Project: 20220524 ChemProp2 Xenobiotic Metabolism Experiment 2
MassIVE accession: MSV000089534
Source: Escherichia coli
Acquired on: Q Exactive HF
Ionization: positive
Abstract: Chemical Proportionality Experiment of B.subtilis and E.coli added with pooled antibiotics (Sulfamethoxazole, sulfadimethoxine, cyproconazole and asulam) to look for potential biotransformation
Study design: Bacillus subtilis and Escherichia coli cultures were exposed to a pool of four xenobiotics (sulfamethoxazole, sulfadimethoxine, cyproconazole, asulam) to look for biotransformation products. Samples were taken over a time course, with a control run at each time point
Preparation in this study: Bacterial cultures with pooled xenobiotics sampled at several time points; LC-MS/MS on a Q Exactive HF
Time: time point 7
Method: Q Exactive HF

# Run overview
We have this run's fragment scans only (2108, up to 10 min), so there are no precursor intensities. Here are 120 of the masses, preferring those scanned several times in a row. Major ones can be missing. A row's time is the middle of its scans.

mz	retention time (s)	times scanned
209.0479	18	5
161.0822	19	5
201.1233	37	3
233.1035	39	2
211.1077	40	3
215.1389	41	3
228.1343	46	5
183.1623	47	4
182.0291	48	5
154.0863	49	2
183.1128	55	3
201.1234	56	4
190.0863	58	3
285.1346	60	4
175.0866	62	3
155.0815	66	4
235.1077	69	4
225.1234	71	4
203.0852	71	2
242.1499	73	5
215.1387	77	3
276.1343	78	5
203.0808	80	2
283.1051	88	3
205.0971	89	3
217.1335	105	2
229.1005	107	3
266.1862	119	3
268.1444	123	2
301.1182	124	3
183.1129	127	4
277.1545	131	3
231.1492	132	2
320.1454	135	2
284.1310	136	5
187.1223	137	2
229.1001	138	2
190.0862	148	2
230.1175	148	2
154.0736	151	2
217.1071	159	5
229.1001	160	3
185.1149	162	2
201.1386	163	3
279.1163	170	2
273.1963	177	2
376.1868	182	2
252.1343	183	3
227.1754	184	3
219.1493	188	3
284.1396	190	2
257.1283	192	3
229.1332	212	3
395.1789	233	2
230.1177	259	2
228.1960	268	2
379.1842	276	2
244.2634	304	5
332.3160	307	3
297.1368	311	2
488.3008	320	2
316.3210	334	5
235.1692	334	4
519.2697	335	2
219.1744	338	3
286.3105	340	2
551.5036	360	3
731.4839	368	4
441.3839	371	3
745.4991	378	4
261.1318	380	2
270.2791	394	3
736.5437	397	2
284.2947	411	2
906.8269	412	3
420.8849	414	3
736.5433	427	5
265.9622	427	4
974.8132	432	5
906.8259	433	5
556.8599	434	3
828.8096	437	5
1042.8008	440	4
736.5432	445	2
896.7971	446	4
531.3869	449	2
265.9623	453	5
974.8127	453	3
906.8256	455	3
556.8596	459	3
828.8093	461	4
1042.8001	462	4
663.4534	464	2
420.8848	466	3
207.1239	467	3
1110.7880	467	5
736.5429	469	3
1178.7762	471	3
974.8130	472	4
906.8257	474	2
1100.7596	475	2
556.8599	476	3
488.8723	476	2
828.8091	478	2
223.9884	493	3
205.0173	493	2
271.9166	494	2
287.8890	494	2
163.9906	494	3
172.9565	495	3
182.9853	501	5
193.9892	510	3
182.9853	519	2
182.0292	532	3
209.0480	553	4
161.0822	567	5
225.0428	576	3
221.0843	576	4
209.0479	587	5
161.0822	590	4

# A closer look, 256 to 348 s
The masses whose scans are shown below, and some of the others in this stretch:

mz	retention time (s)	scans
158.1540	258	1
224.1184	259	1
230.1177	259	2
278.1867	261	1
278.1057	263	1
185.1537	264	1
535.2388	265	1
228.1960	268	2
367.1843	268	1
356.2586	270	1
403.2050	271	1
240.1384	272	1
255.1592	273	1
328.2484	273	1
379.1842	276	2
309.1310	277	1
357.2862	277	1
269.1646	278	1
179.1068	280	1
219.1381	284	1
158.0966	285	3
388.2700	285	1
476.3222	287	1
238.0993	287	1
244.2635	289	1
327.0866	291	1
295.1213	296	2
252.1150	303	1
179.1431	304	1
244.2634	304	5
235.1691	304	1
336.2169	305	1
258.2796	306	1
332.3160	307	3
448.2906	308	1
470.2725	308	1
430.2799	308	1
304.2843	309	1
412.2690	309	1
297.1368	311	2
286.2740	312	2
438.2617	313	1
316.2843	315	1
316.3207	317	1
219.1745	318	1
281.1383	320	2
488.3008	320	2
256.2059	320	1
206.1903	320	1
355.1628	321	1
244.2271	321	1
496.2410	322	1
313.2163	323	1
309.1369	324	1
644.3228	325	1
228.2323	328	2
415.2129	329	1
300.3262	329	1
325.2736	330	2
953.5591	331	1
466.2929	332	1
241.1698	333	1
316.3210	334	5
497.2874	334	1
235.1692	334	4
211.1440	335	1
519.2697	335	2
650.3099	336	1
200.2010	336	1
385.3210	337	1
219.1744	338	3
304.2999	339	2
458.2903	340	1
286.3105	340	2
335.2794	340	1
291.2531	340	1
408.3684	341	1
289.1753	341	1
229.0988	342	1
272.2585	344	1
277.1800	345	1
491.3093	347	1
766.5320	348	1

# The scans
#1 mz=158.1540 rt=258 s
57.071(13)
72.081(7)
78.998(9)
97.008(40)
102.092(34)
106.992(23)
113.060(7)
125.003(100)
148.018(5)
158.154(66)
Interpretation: C9H20NO+; most likely C9H19NO as [M+H]+. No structure assigned.

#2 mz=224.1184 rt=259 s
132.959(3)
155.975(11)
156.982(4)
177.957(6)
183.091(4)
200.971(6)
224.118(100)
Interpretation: Reads as inorganic or metal-containing ion.

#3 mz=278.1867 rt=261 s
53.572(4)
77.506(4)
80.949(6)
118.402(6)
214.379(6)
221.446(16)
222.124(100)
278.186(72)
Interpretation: Ion formula probably C15H24N3O2+. This scan alone may not settle the call.
Candidates for C15H23N3O2 [M+H]+, with the chance of each: tert-butyl 4-(6-amino-3-pyridinyl)piperidine-1-carboxylate, CC(C)(C)OC(=O)N1CCC(c2ccc(N)nc2)CC1 (0.08); tert-butyl 1-(5-amino-2-pyridinyl)piperidine-4-carboxylate, CC(C)(C)OC(=O)C1CCN(c2ccc(N)cn2)CC1 (0.03); something else (0.89)
Annotated peaks: m/z 222.124 C11H16N3O2+ (loss of C4H8); m/z 278.186 C15H24N3O2+ (precursor)

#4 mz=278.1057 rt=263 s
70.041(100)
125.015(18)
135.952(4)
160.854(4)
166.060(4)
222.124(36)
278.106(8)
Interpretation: C14H17ClN3O+; most likely C14H16ClN3O as [M+H]+. No structure assigned. Class: Benzene and substituted derivatives.
Annotated peaks: m/z 125.015 C7H6Cl+; m/z 278.106 C14H17ClN3O+ (precursor)

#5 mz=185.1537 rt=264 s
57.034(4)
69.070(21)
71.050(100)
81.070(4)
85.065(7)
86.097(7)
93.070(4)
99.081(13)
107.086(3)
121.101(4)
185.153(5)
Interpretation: Composition C11H21O2+; not identified further.
Annotated peaks: m/z 69.070 C5H9+; m/z 71.050 C4H7O+; m/z 81.070 C6H9+; m/z 85.065 C5H9O+; m/z 99.081 C6H11O+ (loss of C5H10O); m/z 185.153 C11H21O2+ (precursor)

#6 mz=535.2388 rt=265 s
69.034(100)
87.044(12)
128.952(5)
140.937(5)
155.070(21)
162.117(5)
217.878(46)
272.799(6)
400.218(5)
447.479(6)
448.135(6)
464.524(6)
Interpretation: Ion formula probably C24H39O13+. Another ion of the same compound would help confirm this.
Annotated peaks: m/z 69.034 C4H5O+; m/z 87.044 C4H7O2+; m/z 155.070 C8H11O3+

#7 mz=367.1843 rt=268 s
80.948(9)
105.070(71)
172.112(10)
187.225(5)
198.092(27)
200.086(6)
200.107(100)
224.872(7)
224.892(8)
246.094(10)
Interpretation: Ion formula probably C22H27N2OS+.
Annotated peaks: m/z 105.070 C8H9+; m/z 172.112 C12H14N+; m/z 198.092 C13H12NO+; m/z 200.107 C13H14NO+

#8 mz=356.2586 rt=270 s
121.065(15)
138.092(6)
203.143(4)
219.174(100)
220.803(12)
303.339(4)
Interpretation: Composition C23H34NO2+; not identified further.
Annotated peaks: m/z 121.065 C8H9O+; m/z 138.092 C8H12NO+; m/z 203.143 C14H19O+; m/z 219.174 C15H23O+

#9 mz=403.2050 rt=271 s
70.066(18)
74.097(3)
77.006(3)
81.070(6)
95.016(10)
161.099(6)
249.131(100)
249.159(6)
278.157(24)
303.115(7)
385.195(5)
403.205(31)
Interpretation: Ranked ion formulas (unconfirmed): C22H31N2O3S+, score 0.88. If right, neutral C22H30N2O3S, [M+H]+. If C22H31N2O3S+: fragments: 385.195 C22H29N2O2S+, 278.157 C16H24NOS+, 249.159 C14H21N2O2+, 249.131 C15H21OS+, 161.099 C8H17OS+, 95.016 C2H7O2S+, 81.070 C6H9+, 70.066 C4H8N+.

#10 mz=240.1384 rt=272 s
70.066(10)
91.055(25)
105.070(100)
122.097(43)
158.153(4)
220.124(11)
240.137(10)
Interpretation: Likely 2-phenyl-N-(2-phenylethyl)acetamide, O=C(Cc1ccccc1)NCCc1ccccc1 (C16H17NO, [M+H]+). Class: Benzene and substituted derivatives.
Candidates for C16H17NO [M+H]+, with the chance of each: 2-phenyl-N-(2-phenylethyl)acetamide, O=C(Cc1ccccc1)NCCc1ccccc1 (0.71); something else (0.29)
Annotated peaks: m/z 70.066 C4H8N+; m/z 91.055 C7H7+ benzyl/tropylium; m/z 105.070 C8H9+; m/z 122.097 C8H12N+; m/z 240.137 C16H18NO+ (precursor)

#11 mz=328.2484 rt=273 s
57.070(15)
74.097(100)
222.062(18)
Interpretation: Composition C18H34NO4+; not identified further.
Annotated peaks: m/z 57.070 C4H9+; m/z 74.097 C4H12N+

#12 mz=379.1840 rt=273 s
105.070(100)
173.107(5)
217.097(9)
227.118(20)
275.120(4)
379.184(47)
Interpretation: C23H27N2OS+; most likely C23H26N2OS as [M+H]+. No structure assigned.
Annotated peaks: m/z 105.070 C8H9+; m/z 173.107 C11H13N2+; m/z 227.118 C14H15N2O+; m/z 379.184 C23H27N2OS+ (precursor)

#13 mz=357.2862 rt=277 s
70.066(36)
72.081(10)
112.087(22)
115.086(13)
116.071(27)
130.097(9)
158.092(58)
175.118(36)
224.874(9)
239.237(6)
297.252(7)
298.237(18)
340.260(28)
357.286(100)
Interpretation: [M+H]+ of C18H36N4O3; a weak lead is Arg-C12:0, CCCCCCCCCCCC(=O)NC(CCCNC(=N)N)C(=O)O or something close to it. Class: Carboxylic acids and derivatives.
Annotated peaks: m/z 70.066 C4H8N+; m/z 72.081 C4H10N+; m/z 112.087 C5H10N3+; m/z 115.086 C5H11N2O+; m/z 116.071 C5H10NO2+; m/z 130.097 C5H12N3O+; m/z 158.092 C6H12N3O2+; m/z 175.118 C6H15N4O2+; m/z 239.237 C16H31O+; m/z 340.260 C18H34N3O3+ (loss of NH3); m/z 357.286 C18H37N4O3+ (precursor)

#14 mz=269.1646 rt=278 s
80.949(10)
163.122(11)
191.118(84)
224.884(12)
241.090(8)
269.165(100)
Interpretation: C17H21N2O+; most likely C17H20N2O as [M+H]+. No structure assigned. Class: Benzene and substituted derivatives. This scan alone may not settle the call.
Candidates for C17H20N2O [M+H]+, with the chance of each: (2,3-diamino-4,5-diethylphenyl)-phenylmethanone, CCc1cc(C(=O)c2ccccc2)c(N)c(N)c1CC (0.13); (3,6-diamino-2-butylphenyl)-phenylmethanone, CCCCc1c(N)ccc(N)c1C(=O)c1ccccc1 (0.04); [2,4-bis(dimethylamino)phenyl]-phenylmethanone, CN(C)c1ccc(C(=O)c2ccccc2)c(N(C)C)c1 (0.03); something else (0.80)
Annotated peaks: m/z 163.122 C10H15N2+; m/z 191.118 C11H15N2O+ (loss of C6H6); m/z 269.165 C17H21N2O+ (precursor)

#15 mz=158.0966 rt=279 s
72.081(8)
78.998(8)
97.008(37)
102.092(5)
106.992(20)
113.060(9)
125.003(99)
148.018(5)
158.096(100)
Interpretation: Unknown.

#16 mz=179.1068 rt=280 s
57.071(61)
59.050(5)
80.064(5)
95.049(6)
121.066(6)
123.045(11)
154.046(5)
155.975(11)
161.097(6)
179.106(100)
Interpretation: [M+H]+ of C11H14O2; best candidate, uncertain: 4-tert-Butylbenzoic acid, CC(C)(C)c1ccc(C(=O)O)cc1.
Candidates for C11H14O2 [M+H]+, with the chance of each: 4-tert-Butylbenzoic acid, CC(C)(C)c1ccc(C(=O)O)cc1 (0.60); something else (0.40)
Annotated peaks: m/z 57.071 C4H9+; m/z 59.050 C3H7O+; m/z 95.049 C6H7O+ (loss of C5H8O); m/z 121.066 C8H9O+ (loss of C3H6O); m/z 123.045 C7H7O2+ (loss of C4H8); m/z 161.097 C11H13O+ (loss of H2O); m/z 179.106 C11H15O2+ (precursor)

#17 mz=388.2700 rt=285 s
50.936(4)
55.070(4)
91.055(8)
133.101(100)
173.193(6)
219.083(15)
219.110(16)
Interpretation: Ranked ion formulas (unconfirmed): C20H38NO6+, score 0.39; C21H42NOS2+, score 0.19. By mass alone: 133.101 C10H13+, 91.055 C7H7+.

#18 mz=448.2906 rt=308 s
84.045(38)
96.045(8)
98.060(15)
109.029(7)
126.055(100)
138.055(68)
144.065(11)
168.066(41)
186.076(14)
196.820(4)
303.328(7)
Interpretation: C22H42NO8+; most likely C22H41NO8 as [M+H]+. No structure assigned.
Candidates for C22H41NO8 [M+H]+, with the chance of each: CC(=O)N(C(=O)CCCCCCCCCCCCCO)C1C(O)OC(CO)C(O)C1O (in silico) (0.09); CCCCCCCCCCCC(O)CC(=O)C1(O)OC(CO)C(O)C(O)C1NC(C)=O (0.05); CCCCCCCCCCCC(O)CC(=O)OC1OC(CO)C(O)C(O)C1NC(C)=O (0.05); something else (0.81)
Annotated peaks: m/z 84.045 C4H6NO+; m/z 96.045 C5H6NO+; m/z 98.060 C5H8NO+; m/z 109.029 C6H5O2+; m/z 126.055 C6H8NO2+; m/z 138.055 C7H8NO2+; m/z 144.065 C6H10NO3+; m/z 168.066 C8H10NO3+; m/z 186.076 C8H12NO4+

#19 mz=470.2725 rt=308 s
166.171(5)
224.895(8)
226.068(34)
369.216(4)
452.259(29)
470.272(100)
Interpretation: Elutes with scan 18, and together they fit one molecule, C22H41NO8, as [M+H]+ there and [M+Na]+ here. The ion is then C22H41NNaO8+.

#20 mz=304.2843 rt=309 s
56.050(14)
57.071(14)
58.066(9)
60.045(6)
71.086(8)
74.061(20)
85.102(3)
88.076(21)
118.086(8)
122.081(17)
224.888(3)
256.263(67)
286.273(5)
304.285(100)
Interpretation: Composition C17H38NO3+; not identified further. Class: Organonitrogen compounds.
Annotated peaks: m/z 56.050 C3H6N+; m/z 57.071 C4H9+; m/z 58.066 C3H8N+; m/z 60.045 C2H6NO+; m/z 71.086 C5H11+; m/z 74.061 C3H8NO+; m/z 85.102 C6H13+; m/z 88.076 C4H10NO+; m/z 118.086 C5H12NO2+; m/z 122.081 C4H12NO3+; m/z 256.263 C16H34NO+ (loss of CH4O2); m/z 304.285 C17H38NO3+ (precursor)

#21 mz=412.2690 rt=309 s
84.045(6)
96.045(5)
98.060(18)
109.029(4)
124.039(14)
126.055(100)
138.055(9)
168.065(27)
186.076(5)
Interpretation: Elutes with scan 18, and the two masses fit one molecule, C22H41NO8, as [M+H]+ there and [M+H-2H2O]+ here. The ion is then C22H38NO6+.
Annotated peaks: m/z 84.045 C4H6NO+; m/z 96.045 C5H6NO+; m/z 98.060 C5H8NO+; m/z 124.039 C6H6NO2+; m/z 126.055 C6H8NO2+; m/z 138.055 C7H8NO2+; m/z 168.065 C8H10NO3+; m/z 186.076 C8H12NO4+

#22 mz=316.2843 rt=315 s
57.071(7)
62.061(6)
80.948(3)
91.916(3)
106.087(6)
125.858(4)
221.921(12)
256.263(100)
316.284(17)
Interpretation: Composition C18H38NO3+; not identified further.
Annotated peaks: m/z 57.071 C4H9+; m/z 62.061 C2H8NO+; m/z 106.087 C4H12NO2+; m/z 256.263 C16H34NO+ (loss of C2H4O2); m/z 316.284 C18H38NO3+ (precursor)

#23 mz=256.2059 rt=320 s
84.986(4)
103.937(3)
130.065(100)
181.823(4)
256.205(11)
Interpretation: Composition C18H26N+; not identified further.
Annotated peaks: m/z 130.065 C9H8N+; m/z 256.205 C18H26N+ (precursor)

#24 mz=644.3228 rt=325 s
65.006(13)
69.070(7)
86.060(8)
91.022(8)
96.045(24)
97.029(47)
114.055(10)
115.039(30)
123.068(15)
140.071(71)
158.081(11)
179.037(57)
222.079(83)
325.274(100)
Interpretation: By mass alone: 140.071 C7H10NO2+, 115.039 C5H7O3+, 114.055 C5H8NO2+, 97.029 C5H5O2+, 96.045 C5H6NO+, 86.060 C4H8NO+, 69.070 C5H9+.

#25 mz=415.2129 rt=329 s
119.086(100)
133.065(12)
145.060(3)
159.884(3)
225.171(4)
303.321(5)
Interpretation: Ion formula probably C24H31O6+. This scan alone may not settle the call.
Candidates, with the chance of each: Schizandrin, COc1cc2c(c(OC)c1OC)-c1c(cc(OC)c(OC)c1OC)CC(C)(O)C(C)C2 as [M+H-H2O]+ (0.14); CCc1ccc(C2OC3COC(c4ccc(CC)cc4)OC3C(C(O)CO)O2)cc1 as [M+H]+ (0.04); Dimethyldibenzylidene sorbitol, Cc1ccc(C2OC3COC(c4ccc(C)c(C)c4)OC3C(C(O)CO)O2)cc1C as [M+H]+ (0.03); something else (0.79)
Annotated peaks: m/z 119.086 C9H11+; m/z 133.065 C9H9O+

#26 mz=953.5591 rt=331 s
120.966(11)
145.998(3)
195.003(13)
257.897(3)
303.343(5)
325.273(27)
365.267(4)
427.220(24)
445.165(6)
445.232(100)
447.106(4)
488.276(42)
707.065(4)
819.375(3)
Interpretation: Composition C44H88N2NaO14P2+; not identified further. Class: Glycerophospholipids.
Annotated peaks: m/z 195.003 C3H9NaO6P+; m/z 325.273 C18H38NaO3+; m/z 365.267 C20H38NaO4+

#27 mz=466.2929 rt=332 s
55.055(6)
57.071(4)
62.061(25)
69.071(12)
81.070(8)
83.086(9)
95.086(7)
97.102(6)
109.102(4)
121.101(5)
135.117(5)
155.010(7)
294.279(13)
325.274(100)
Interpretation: Lipid: LPE 17:1 (C22H44NO7P, [M+H]+).
Annotated peaks: m/z 55.055 C4H7+; m/z 57.071 C4H9+; m/z 62.061 C2H8NO+; m/z 69.071 C5H9+; m/z 81.070 C6H9+; m/z 83.086 C6H11+; m/z 95.086 C7H11+; m/z 97.102 C7H13+; m/z 121.101 C9H13+; m/z 135.117 C10H15+; m/z 155.010 C3H8O5P+; m/z 294.279 C19H36NO+; m/z 325.274 C20H37O3+

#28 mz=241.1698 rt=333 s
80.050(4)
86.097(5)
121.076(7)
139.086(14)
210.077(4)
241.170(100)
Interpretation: C16H21N2+; most likely C16H20N2 as [M+H]+. No structure assigned.

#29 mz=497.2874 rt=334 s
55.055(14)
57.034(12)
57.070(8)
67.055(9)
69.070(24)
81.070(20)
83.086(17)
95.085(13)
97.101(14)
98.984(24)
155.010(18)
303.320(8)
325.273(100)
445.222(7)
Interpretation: A weak lead: LPG 17:1, C23H45O9P, [M+H]+.
Annotated peaks: m/z 55.055 C4H7+; m/z 57.034 C3H5O+; m/z 57.070 C4H9+; m/z 67.055 C5H7+; m/z 69.070 C5H9+; m/z 81.070 C6H9+; m/z 83.086 C6H11+; m/z 95.085 C7H11+; m/z 97.101 C7H13+; m/z 98.984 H4O4P+; m/z 155.010 C3H8O5P+; m/z 325.273 C20H37O3+

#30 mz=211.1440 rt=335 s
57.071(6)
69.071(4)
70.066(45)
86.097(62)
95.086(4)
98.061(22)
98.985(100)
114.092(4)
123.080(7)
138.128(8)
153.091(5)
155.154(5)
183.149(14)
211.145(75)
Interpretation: Composition C11H19N2O2+; not identified further. Class: Carboxylic acids and derivatives.
Annotated peaks: m/z 57.071 C4H9+; m/z 69.071 C5H9+; m/z 70.066 C4H8N+; m/z 86.097 C5H12N+; m/z 98.061 C5H8NO+; m/z 114.092 C6H12NO+ (loss of C5H7NO); m/z 123.080 C8H11O+ (loss of C3H8N2O); m/z 138.128 C9H16N+ (loss of C2H3NO2); m/z 153.091 C9H13O2+ (loss of C2H6N2); m/z 155.154 C9H19N2+ (loss of C2O2); m/z 183.149 C10H19N2O+ (loss of CO); m/z 211.145 C11H19N2O2+ (precursor)

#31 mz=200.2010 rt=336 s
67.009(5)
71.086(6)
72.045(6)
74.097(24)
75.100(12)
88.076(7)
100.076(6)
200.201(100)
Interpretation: C12H26NO+; most likely C12H25NO as [M+H]+. No structure assigned.
Annotated peaks: m/z 71.086 C5H11+; m/z 72.045 C3H6NO+; m/z 74.097 C4H12N+; m/z 88.076 C4H10NO+; m/z 100.076 C5H10NO+; m/z 200.201 C12H26NO+ (precursor)

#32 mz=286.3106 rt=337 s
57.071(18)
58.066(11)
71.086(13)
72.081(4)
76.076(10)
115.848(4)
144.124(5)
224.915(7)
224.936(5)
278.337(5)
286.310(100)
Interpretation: C18H40NO+; most likely C18H39NO as [M+H]+. No structure assigned.
Candidates for C18H39NO [M+H]+, with the chance of each: 3-pentadecoxypropan-1-amine, CCCCCCCCCCCCCCCOCCCN (0.20); something else (0.80)
Annotated peaks: m/z 57.071 C4H9+; m/z 58.066 C3H8N+; m/z 71.086 C5H11+; m/z 72.081 C4H10N+; m/z 76.076 C3H10NO+; m/z 286.310 C18H40NO+ (precursor)

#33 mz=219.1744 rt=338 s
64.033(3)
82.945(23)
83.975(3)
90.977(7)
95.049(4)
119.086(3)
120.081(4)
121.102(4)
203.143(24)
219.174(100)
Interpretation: By mass alone: 121.102 C9H13+, 119.086 C9H11+, 95.049 C6H7O+.

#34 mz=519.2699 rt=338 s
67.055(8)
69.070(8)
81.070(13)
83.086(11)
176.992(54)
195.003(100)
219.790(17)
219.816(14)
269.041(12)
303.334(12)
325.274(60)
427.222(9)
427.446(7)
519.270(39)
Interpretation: Appears at about the same time as scan 29, and together they fit one molecule, C23H45O9P, as [M+H]+ there and [M+Na]+ here. The ion is then C23H45NaO9P+.
Annotated peaks: m/z 67.055 C5H7+; m/z 69.070 C5H9+; m/z 81.070 C6H9+; m/z 83.086 C6H11+; m/z 176.992 C3H7NaO5P+; m/z 195.003 C3H9NaO6P+; m/z 269.041 C6H15NaO8P+; m/z 325.274 C20H37O3+; m/z 427.222 C20H37NaO6P+ (loss of C3H8O3); m/z 519.270 C23H45NaO9P+ (precursor)

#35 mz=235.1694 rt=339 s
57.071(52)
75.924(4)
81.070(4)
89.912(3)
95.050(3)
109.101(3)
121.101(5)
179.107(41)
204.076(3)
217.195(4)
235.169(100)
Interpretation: Likely 3,5-Ditert-butyl-4-hydroxybenzaldehyde, CC(C)(C)c1cc(C=O)cc(C(C)(C)C)c1O (C15H22O2, [M+H]+).
Candidates for C15H22O2 [M+H]+, with the chance of each: 3,5-Ditert-butyl-4-hydroxybenzaldehyde, CC(C)(C)c1cc(C=O)cc(C(C)(C)C)c1O (0.86); 3,5-Di-tert-butylsalicylaldehyde, CC(C)(C)c1cc(C=O)c(O)c(C(C)(C)C)c1 (0.06); something else (0.08)
Annotated peaks: m/z 57.071 C4H9+; m/z 81.070 C6H9+; m/z 95.050 C6H7O+; m/z 109.101 C8H13+; m/z 121.101 C9H13+; m/z 179.107 C11H15O2+ (loss of C4H8); m/z 235.169 C15H23O2+ (precursor)

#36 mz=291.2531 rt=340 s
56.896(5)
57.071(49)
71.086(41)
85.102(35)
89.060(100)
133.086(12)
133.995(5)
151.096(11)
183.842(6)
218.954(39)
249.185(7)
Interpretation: C16H35O4+; most likely C16H34O4 as [M+H]+. No structure assigned. Class: Organooxygen compounds.
Candidates for C16H34O4 [M+H]+, with the chance of each: 2-[2-(2-decoxyethoxy)ethoxy]ethanol, CCCCCCCCCCOCCOCCOCCO (0.53); something else (0.47)
Annotated peaks: m/z 57.071 C4H9+; m/z 71.086 C5H11+; m/z 85.102 C6H13+; m/z 151.096 C6H15O4+

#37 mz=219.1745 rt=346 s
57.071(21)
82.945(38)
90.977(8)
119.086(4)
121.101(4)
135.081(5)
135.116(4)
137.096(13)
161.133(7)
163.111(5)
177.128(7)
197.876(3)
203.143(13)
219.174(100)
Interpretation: Composition C15H23O+; not identified further.
Annotated peaks: m/z 57.071 C4H9+; m/z 119.086 C9H11+; m/z 121.101 C9H13+ (loss of C6H10O); m/z 135.081 C9H11O+ (loss of C6H12); m/z 135.116 C10H15+ (loss of C5H8O); m/z 137.096 C9H13O+ (loss of C6H10); m/z 161.133 C12H17+ (loss of C3H6O); m/z 163.111 C11H15O+ (loss of C4H8); m/z 177.128 C12H17O+ (loss of C3H6); m/z 203.143 C14H19O+ (loss of CH4); m/z 219.174 C15H23O+ (precursor)

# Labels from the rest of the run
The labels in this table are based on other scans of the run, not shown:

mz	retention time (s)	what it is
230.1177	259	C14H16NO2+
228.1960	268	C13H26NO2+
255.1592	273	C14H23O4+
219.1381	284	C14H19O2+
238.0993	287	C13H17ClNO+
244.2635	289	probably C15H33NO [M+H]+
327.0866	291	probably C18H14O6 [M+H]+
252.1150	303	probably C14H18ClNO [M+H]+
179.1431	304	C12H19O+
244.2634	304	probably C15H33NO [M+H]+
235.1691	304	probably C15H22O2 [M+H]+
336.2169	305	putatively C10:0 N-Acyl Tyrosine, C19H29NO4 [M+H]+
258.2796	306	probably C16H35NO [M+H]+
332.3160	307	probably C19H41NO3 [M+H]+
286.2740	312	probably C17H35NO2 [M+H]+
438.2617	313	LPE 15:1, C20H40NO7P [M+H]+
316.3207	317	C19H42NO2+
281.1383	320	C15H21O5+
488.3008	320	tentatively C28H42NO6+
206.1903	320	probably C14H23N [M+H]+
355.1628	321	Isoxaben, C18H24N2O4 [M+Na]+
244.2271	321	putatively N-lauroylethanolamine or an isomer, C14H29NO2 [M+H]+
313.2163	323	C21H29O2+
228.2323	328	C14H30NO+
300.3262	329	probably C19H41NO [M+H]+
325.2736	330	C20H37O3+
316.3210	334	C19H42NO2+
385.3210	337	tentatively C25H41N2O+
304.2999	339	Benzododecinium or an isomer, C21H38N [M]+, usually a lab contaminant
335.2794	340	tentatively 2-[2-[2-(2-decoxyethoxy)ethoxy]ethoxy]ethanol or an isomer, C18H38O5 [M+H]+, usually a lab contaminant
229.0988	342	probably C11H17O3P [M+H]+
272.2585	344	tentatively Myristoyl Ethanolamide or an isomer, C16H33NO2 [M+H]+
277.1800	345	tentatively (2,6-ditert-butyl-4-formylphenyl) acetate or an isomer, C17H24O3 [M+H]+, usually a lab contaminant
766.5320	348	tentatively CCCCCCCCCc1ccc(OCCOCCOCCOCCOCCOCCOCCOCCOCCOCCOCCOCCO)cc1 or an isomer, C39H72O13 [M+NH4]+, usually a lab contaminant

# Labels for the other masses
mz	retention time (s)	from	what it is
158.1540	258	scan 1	probably C9H19NO [M+H]+
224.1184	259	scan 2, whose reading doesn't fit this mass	unknown
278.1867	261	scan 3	tentatively C15H24N3O2+
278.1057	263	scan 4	probably C14H16ClN3O [M+H]+
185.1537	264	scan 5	C11H21O2+
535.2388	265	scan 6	tentatively C24H39O13+
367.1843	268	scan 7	tentatively C22H27N2OS+
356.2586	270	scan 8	C23H34NO2+
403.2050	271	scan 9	unknown
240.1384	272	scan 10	likely 2-phenyl-N-(2-phenylethyl)acetamide, C16H17NO [M+H]+
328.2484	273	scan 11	C18H34NO4+
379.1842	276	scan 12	probably C23H26N2OS [M+H]+
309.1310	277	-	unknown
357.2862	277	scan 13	tentatively Arg-C12:0 or an isomer, C18H36N4O3 [M+H]+
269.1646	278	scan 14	probably C17H20N2O [M+H]+
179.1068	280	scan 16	tentatively 4-tert-Butylbenzoic acid, C11H14O2 [M+H]+
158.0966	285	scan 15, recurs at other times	unknown (perhaps background, or a peak's tail)
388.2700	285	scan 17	unknown
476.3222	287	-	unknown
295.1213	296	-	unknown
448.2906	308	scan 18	probably C22H41NO8 [M+H]+
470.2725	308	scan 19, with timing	probably [M+Na]+ of the molecule that gives 448.2906 (C22H41NO8)
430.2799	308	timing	probably [M+H-H2O]+ of the molecule that gives 448.2906 (C22H41NO8)
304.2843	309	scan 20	C17H38NO3+
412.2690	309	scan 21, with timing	probably [M+H-2H2O]+ of the molecule that gives 448.2906 (C22H41NO8)
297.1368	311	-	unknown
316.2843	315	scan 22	C18H38NO3+
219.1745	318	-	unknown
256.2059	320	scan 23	C18H26N+
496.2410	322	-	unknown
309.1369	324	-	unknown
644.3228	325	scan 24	unknown
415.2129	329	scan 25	tentatively C24H31O6+
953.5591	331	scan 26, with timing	probably [2M+Na]+ of the molecule that gives 466.2929 (LPE 17:1)
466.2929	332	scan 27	LPE 17:1, C22H44NO7P [M+H]+
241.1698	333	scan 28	probably C16H20N2 [M+H]+
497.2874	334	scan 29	tentatively LPG 17:1, C23H45O9P [M+H]+
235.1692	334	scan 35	likely 3,5-Ditert-butyl-4-hydroxybenzaldehyde, C15H22O2 [M+H]+, usually a lab contaminant
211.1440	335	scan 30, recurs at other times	C11H19N2O2+ (perhaps background, or a peak's tail)
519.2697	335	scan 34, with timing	probably [M+Na]+ of the molecule that gives 497.2874 (tentatively LPG 17:1)
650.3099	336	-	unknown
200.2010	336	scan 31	probably C12H25NO [M+H]+
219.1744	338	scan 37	C15H23O+
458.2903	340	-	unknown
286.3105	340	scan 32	probably C18H39NO [M+H]+
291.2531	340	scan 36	probably C16H34O4 [M+H]+
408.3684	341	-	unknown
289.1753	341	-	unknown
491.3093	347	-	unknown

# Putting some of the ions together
- At 308 s, 4 masses probably come from one molecule, C22H41NO8: 448.2906 [M+H]+, 470.2725 [M+Na]+, 430.2799 [M+H-H2O]+ and 412.2690 [M+H-2H2O]+.
- At 332 s, 2 masses probably come from one molecule, LPE 17:1 (C22H44NO7P): 466.2929 [M+H]+ and 953.5591 [2M+Na]+.
- At 334 s, 2 masses probably come from one molecule, tentatively LPG 17:1 (C23H45O9P): 497.2874 [M+H]+ and 519.2697 [M+Na]+.